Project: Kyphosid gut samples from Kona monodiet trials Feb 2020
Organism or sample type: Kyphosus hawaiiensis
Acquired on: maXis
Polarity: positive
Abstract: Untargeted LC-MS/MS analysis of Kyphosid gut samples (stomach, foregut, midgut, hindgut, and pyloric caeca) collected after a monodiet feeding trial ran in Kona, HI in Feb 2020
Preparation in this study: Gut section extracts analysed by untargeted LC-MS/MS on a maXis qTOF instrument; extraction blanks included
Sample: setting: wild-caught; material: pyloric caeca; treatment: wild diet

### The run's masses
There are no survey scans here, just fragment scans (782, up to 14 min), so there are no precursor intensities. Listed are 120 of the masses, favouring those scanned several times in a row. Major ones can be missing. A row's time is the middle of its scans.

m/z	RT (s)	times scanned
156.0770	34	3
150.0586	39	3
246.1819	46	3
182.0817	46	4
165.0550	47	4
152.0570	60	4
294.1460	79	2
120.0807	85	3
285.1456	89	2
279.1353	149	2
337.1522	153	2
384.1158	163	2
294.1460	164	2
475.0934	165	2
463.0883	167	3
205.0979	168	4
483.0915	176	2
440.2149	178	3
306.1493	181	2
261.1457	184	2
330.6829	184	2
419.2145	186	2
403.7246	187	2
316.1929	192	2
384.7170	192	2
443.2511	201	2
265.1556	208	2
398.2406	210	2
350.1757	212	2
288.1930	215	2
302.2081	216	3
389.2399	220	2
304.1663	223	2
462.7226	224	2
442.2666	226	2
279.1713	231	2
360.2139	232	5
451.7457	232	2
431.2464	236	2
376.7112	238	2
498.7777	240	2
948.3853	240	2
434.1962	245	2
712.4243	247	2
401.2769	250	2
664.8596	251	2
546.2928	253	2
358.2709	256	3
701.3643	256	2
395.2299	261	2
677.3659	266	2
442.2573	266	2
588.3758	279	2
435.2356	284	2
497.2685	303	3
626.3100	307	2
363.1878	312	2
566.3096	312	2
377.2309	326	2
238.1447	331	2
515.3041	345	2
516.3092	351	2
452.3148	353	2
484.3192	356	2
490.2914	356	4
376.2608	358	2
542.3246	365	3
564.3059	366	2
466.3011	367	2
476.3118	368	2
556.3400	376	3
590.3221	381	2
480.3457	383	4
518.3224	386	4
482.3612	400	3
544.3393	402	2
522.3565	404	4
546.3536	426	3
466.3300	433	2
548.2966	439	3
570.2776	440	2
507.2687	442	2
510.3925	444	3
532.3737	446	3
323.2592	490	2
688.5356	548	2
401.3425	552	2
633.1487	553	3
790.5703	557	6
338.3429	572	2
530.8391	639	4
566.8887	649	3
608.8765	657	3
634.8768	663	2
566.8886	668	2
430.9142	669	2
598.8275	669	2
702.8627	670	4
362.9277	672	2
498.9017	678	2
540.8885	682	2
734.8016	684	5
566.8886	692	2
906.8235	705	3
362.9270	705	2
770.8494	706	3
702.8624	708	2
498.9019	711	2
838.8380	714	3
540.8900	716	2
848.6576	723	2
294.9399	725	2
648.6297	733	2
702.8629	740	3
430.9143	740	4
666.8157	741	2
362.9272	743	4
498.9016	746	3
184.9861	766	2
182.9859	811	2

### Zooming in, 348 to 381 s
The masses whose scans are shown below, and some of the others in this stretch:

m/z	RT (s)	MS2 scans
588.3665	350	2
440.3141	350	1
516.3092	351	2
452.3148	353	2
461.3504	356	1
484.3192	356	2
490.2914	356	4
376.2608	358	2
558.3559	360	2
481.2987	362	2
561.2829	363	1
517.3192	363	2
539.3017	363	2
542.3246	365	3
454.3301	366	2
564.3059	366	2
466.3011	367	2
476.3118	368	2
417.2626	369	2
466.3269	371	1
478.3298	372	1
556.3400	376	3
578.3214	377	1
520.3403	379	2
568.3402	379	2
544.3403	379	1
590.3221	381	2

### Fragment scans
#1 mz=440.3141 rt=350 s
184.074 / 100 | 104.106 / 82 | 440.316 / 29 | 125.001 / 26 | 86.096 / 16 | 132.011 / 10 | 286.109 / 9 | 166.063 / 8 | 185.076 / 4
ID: Fragments with one fitting formula: 104.106 C5H14NO+, 86.096 C5H12N+. Possible markers: 104.106 (choline).

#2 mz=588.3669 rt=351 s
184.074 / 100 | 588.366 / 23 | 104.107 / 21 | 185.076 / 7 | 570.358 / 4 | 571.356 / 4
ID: [M+H]+ of PC 22:3, C30H54NO8P. (p = 0.92).
Annotated peaks: 588.366 precursor; 184.074 C5H15NO4P+; 104.107 C5H14NO+

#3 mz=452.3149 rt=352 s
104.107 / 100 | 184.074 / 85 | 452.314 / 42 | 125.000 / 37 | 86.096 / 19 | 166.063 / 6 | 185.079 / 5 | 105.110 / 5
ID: A weak lead: LPC O-14:1, C22H46NO6P, [M+H]+. (p = 0.57).
Annotated peaks: 452.314 precursor; 184.074 C5H15NO4P+; 166.063 C5H13NO3P+; 125.000 C2H6O4P+; 104.107 C5H14NO+; 86.096 C5H12N+

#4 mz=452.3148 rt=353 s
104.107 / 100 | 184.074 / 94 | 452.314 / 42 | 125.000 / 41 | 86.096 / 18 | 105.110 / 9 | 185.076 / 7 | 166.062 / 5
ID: A weak lead: LPC O-14:1, C22H46NO6P, [M+H]+. (p = 0.57).
Annotated peaks: 452.314 precursor; 184.074 C5H15NO4P+; 166.062 C5H13NO3P+; 125.000 C2H6O4P+; 104.107 C5H14NO+; 86.096 C5H12N+

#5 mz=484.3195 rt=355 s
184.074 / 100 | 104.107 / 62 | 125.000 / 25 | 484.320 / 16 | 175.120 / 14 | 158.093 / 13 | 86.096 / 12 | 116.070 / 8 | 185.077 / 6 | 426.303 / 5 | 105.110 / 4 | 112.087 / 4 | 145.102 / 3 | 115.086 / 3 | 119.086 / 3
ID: Ion formula probably C26H47NO5P+. (p = 0.55). Class: Glycerophospholipids.
Annotated peaks: 484.320 precursor; 184.074 C5H15NO4P+; 125.000 C2H6O4P+; 116.070 C5H10NO2+; 104.107 C5H14NO+; 86.096 C5H12N+

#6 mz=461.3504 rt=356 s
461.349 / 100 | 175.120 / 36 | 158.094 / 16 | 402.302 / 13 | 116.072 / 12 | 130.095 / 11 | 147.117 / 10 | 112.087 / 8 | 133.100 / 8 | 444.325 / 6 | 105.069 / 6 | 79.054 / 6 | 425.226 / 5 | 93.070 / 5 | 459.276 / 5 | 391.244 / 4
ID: C26H45N4O3+; most likely C26H44N4O3 as [M+H]+. No structure assigned. (p = 0.83).
Annotated peaks: 461.349 precursor; 402.302 C25H40NO3+ (CH5N3 lost); 147.117 C11H15+; 112.087 C5H10N3+; 105.069 C8H9+; 93.070 C7H9+; 79.054 C6H7+

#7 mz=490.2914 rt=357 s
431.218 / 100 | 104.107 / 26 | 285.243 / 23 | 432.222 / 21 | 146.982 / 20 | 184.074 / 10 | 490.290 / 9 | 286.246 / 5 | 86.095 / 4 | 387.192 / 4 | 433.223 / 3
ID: [M+Na]+ of C22H46NO7P. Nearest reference: LPC 14:0; the fit is partial. (lysophosphatidylcholine).
Annotated peaks: 490.290 precursor; 431.218 C19H37NaO7P+ (C3H9N lost); 285.243 C17H33O3+; 146.982 C2H5NaO4P+; 104.107 C5H14NO+; 86.095 C5H12N+

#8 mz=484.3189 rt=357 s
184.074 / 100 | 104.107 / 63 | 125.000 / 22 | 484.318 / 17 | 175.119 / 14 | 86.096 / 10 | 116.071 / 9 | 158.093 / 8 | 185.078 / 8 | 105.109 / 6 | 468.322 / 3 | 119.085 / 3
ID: Ion formula probably C26H47NO5P+. (p = 0.55). Class: Glycerophospholipids.
Annotated peaks: 484.318 precursor; 184.074 C5H15NO4P+; 125.000 C2H6O4P+; 116.071 C5H10NO2+; 104.107 C5H14NO+; 86.096 C5H12N+

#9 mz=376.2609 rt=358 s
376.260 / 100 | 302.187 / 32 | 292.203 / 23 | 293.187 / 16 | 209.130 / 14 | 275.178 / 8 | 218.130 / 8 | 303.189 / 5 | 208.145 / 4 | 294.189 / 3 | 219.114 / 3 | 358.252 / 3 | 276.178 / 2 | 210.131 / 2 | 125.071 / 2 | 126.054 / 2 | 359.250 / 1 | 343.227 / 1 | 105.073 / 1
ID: [M+H]+ of C21H33N3O3, probably CC(C)(C)C(=O)Nc1cc(NC(=O)C(C)(C)C)cc(NC(=O)C(C)(C)C)c1. (p = 0.70). Class: Benzene and substituted derivatives.
Possible structures for C21H33N3O3 [M+H]+ (probability): CC(C)(C)C(=O)Nc1cc(NC(=O)C(C)(C)C)cc(NC(=O)C(C)(C)C)c1 0.70; other 0.30
Annotated peaks: 376.260 precursor; 293.187 C19H23N3+•; 218.130 C14H18O2+•; 126.054 C6H8NO2+; 125.071 C6H9N2O+

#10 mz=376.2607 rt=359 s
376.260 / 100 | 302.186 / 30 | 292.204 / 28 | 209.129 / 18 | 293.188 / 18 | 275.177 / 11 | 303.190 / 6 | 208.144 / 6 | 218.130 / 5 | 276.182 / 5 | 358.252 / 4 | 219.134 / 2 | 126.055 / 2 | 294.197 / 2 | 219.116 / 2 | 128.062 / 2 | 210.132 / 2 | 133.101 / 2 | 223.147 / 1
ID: Tentatively CC(C)(C)C(=O)Nc1cc(NC(=O)C(C)(C)C)cc(NC(=O)C(C)(C)C)c1 (C21H33N3O3, [M+H]+). (p = 0.70). Class: Benzene and substituted derivatives.
Possible structures for C21H33N3O3 [M+H]+ (probability): CC(C)(C)C(=O)Nc1cc(NC(=O)C(C)(C)C)cc(NC(=O)C(C)(C)C)c1 0.70; other 0.30
Annotated peaks: 376.260 precursor; 302.186 C17H24N3O2+ (C4H10O lost); 294.197 C19H24N3+; 292.204 C18H28O3+•; 218.130 C14H18O2+•; 209.129 C11H17N2O2+; 208.144 C11H18N3O+; 133.101 C10H13+; 126.055 C6H8NO2+

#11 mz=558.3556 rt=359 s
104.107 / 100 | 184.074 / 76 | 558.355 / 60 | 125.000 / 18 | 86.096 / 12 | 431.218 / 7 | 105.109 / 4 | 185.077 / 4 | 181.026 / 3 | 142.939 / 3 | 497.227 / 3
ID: C29H53NO7P+; most likely C29H52NO7P as [M+H]+. No structure assigned. (p = 0.94). Class: Glycerophospholipids.
Annotated peaks: 558.355 precursor; 431.218 C21H36O7P+; 184.074 C5H15NO4P+; 125.000 C2H6O4P+; 104.107 C5H14NO+; 86.096 C5H12N+

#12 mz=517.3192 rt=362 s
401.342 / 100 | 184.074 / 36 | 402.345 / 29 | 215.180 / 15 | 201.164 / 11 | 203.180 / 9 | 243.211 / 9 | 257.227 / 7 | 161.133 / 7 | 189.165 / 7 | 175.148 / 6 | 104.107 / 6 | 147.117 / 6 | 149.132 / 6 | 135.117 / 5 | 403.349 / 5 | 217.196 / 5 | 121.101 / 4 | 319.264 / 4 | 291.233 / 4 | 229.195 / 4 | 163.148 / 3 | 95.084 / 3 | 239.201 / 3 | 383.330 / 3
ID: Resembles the [M+H-H2O]+ spectrum of CARP toxin (CC(CCCC(CO)COS(=O)(=O)O)C1CCC2C3C(O)CC4CC(O)CCC4(C)C3CC(O)C12C, m/z 515.3037); the precursor differs by +H2. Ion formula C27H49O7S+. The link is tentative.
Annotated peaks: 401.342 C24H49O2S+; 291.233 C19H31O2+; 257.227 C19H29+; 243.211 C18H27+; 239.201 C15H27O2+; 229.195 C17H25+; 217.196 C16H25+; 215.180 C16H23+; 203.180 C15H23+; 201.164 C15H21+; 175.148 C13H19+; 163.148 C12H19+; 161.133 C12H17+; 149.132 C11H17+; 147.117 C11H15+; 135.117 C10H15+; 121.101 C9H13+; 95.084 C7H11+

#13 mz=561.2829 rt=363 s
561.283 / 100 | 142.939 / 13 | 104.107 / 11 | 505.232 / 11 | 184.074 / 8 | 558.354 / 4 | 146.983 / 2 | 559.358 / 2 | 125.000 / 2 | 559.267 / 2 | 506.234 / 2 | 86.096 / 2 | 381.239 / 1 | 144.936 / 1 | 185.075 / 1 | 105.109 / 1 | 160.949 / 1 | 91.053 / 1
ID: Fragments with one fitting formula: 104.107 C5H14NO+, 86.096 C5H12N+. Possible markers: 104.107 (choline).

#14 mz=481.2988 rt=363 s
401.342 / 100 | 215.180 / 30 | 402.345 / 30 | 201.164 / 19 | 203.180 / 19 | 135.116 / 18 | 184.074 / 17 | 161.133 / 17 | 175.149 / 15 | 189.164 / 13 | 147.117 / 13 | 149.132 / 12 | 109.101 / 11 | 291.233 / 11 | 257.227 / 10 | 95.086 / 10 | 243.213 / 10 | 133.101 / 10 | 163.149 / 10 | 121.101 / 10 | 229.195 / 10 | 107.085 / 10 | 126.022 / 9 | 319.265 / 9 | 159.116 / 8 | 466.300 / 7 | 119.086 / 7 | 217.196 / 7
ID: C27H45O5S+; most likely C27H48O7S as [M+H-2H2O]+. No structure assigned. (p = 0.82). Class: Steroids and steroid derivatives.
Annotated peaks: 401.342 C27H45O2+ (SO3 lost); 319.265 C18H39O2S+; 291.233 C19H31O2+; 257.227 C19H29+; 243.213 C15H31S+; 229.195 C17H25+; 215.180 C16H23+; 201.164 C15H21+; 189.164 C14H21+; 163.149 C12H19+; 161.133 C12H17+; 159.116 C12H15+; 149.132 C11H17+; 147.117 C11H15+; 135.116 C10H15+; 133.101 C10H13+; 121.101 C9H13+; 119.086 C9H11+; 109.101 C8H13+; 107.085 C8H11+; 95.086 C7H11+

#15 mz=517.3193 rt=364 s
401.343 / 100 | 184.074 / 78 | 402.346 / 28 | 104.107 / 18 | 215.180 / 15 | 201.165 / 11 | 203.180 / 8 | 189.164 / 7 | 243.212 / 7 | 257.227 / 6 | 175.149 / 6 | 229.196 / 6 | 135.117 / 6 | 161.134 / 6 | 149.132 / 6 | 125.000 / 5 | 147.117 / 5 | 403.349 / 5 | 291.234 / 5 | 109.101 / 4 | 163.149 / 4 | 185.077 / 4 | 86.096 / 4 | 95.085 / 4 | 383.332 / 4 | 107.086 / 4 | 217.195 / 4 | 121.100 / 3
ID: Appears at about the same time as scan 14, and the two masses fit one molecule, C27H48O7S, as [M+H-2H2O]+ there and [M+H]+ here. From this scan alone: Fragments with one fitting formula: 149.132 C11H17+, 135.117 C10H15+, 104.107 C5H14NO+. Possible markers: 104.107 (choline).

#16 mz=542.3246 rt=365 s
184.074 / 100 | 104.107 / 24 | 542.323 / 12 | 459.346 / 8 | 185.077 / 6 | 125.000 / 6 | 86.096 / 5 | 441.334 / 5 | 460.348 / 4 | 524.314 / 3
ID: Fragments are those of a lysophosphatidylcholine. Mass fits LPC 20:5, C28H48NO7P, as [M+H]+.
Annotated peaks: 542.323 precursor; 184.074 C5H15NO4P+; 125.000 C2H6O4P+; 104.107 C5H14NO+; 86.096 C5H12N+

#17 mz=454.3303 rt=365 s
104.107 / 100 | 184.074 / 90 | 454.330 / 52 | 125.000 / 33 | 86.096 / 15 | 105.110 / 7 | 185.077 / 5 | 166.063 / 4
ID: Likely the lipid LPC O-14:0 (C22H48NO6P, [M+H]+). (p = 0.80).
Annotated peaks: 454.330 precursor; 184.074 C5H15NO4P+; 125.000 C2H6O4P+; 104.107 C5H14NO+; 86.096 C5H12N+

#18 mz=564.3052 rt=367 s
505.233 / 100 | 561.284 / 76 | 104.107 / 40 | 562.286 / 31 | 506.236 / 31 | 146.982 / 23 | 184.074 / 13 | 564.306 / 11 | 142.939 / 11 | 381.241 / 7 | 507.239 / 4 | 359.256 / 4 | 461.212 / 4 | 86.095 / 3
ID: Elutes with scan 16, and the two masses fit one molecule, C28H48NO7P, as [M+H]+ there and [M+Na]+ here. Likely the lipid LPC 20:5 (C28H48NO7P, [M+Na]+). (p = 0.87).
Annotated peaks: 564.306 precursor; 505.233 C25H39NaO7P+ (C3H9N lost); 146.982 C2H5NaO4P+; 104.107 C5H14NO+

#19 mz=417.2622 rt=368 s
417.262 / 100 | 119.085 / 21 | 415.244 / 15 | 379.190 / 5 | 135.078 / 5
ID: Ion formula probably C23H38NaO5+. (p = 0.83).
Annotated peaks: 417.262 precursor; 135.078 C7H12NaO+; 119.085 C9H11+

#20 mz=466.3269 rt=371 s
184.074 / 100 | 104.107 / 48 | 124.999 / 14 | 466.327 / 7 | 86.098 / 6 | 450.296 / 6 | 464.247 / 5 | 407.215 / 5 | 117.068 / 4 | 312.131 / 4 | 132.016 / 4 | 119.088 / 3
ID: Ion formula C23H49NO6P+; adduct and structure open.

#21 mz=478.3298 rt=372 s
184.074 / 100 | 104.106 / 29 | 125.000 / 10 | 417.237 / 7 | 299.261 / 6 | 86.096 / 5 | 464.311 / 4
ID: Ion formula C24H49NO6P+; adduct and structure open. (p = 1.00). Class: Glycerophospholipids.
Annotated peaks: 184.074 C5H15NO4P+; 125.000 C2H6O4P+; 104.106 C5H14NO+; 86.096 C5H12N+

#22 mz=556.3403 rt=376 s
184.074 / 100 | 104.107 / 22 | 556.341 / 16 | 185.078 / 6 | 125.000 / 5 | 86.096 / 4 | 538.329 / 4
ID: [M+H]+ of LPC 21:5, C29H50NO7P (rule-based lipid annotation).
Annotated peaks: 556.341 precursor; 184.074 C5H15NO4P+; 125.000 C2H6O4P+; 104.107 C5H14NO+

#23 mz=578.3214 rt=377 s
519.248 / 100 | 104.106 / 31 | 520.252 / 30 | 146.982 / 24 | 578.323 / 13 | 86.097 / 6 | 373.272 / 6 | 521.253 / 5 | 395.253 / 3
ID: Elutes with scan 22, and together they fit one molecule, C29H50NO7P, as [M+H]+ there and [M+Na]+ here. A weak lead: LPC 21:5, C29H50NO7P, [M+Na]+. (p = 0.54).
Annotated peaks: 578.323 precursor; 519.248 C26H41NaO7P+ (C3H9N lost); 146.982 C2H5NaO4P+; 104.106 C5H14NO+; 86.097 C5H12N+

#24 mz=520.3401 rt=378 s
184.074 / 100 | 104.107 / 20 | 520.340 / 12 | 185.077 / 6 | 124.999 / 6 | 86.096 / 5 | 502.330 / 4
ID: [M+H]+ of LPC 18:2, C26H50NO7P (rule-based lipid annotation). Double-bond position and branching are not determined.
Annotated peaks: 520.340 precursor; 502.330 C26H49NO6P+ (H2O lost); 184.074 C5H15NO4P+; 124.999 C2H6O4P+; 104.107 C5H14NO+; 86.096 C5H12N+

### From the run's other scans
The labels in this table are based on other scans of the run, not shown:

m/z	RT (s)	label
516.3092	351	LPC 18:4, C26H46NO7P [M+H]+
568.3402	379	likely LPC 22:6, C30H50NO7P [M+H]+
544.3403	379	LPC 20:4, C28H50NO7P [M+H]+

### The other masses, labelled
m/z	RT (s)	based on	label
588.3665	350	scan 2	PC 22:3, C30H54NO8P [M+H]+
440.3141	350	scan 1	unassigned
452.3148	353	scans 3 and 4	tentatively LPC O-14:1, C22H46NO6P [M+H]+
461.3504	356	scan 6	probably C26H44N4O3 [M+H]+
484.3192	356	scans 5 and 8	tentatively C26H47NO5P+
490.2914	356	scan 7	tentatively LPC 14:0 or an isomer, C22H46NO7P [M+Na]+
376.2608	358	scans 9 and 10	likely CC(C)(C)C(=O)Nc1cc(NC(=O)C(C)(C)C)cc(NC(=O)C(C)(C)C)c1, C21H33N3O3 [M+H]+, usually a lab contaminant
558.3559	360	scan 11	probably C29H52NO7P [M+H]+
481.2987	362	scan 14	probably C27H48O7S [M+H-2H2O]+
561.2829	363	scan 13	unassigned
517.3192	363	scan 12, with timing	probably [M+H]+ of the molecule that gives 481.2987 (C27H48O7S)
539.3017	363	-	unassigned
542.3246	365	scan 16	LPC 20:5, C28H48NO7P [M+H]+
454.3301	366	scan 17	likely LPC O-14:0, C22H48NO6P [M+H]+
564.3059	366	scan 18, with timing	probably [M+Na]+ of the molecule that gives 542.3246 (LPC 20:5)
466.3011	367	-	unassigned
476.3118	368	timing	probably [M+Na]+ of the molecule that gives 454.3301 (likely LPC O-14:0)
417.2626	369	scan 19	tentatively C23H38NaO5+
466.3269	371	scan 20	probably C23H49NO6P+
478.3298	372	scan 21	C24H49NO6P+
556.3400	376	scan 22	LPC 21:5, C29H50NO7P [M+H]+
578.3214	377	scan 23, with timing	probably [M+Na]+ of the molecule that gives 556.3400 (LPC 21:5)
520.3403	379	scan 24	LPC 18:2, C26H50NO7P [M+H]+
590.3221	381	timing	probably [M+Na]+ of the molecule that gives 568.3402 (likely LPC 22:6)

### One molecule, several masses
- At 362 s, 2 masses probably come from one molecule, C27H48O7S: 481.2987 [M+H-2H2O]+ and 517.3192 [M+H]+.
- At 365 s, 2 masses probably come from one molecule, LPC 20:5 (C28H48NO7P): 542.3246 [M+H]+ and 564.3059 [M+Na]+.
- At 366 s, 2 masses probably come from one molecule, likely LPC O-14:0 (C22H48NO6P): 454.3301 [M+H]+ and 476.3118 [M+Na]+.
- At 376 s, 2 masses probably come from one molecule, LPC 21:5 (C29H50NO7P): 556.3400 [M+H]+ and 578.3214 [M+Na]+.
- At 379 s, 2 masses probably come from one molecule, likely LPC 22:6 (C30H50NO7P): 568.3402 [M+H]+ and 590.3221 [M+Na]+.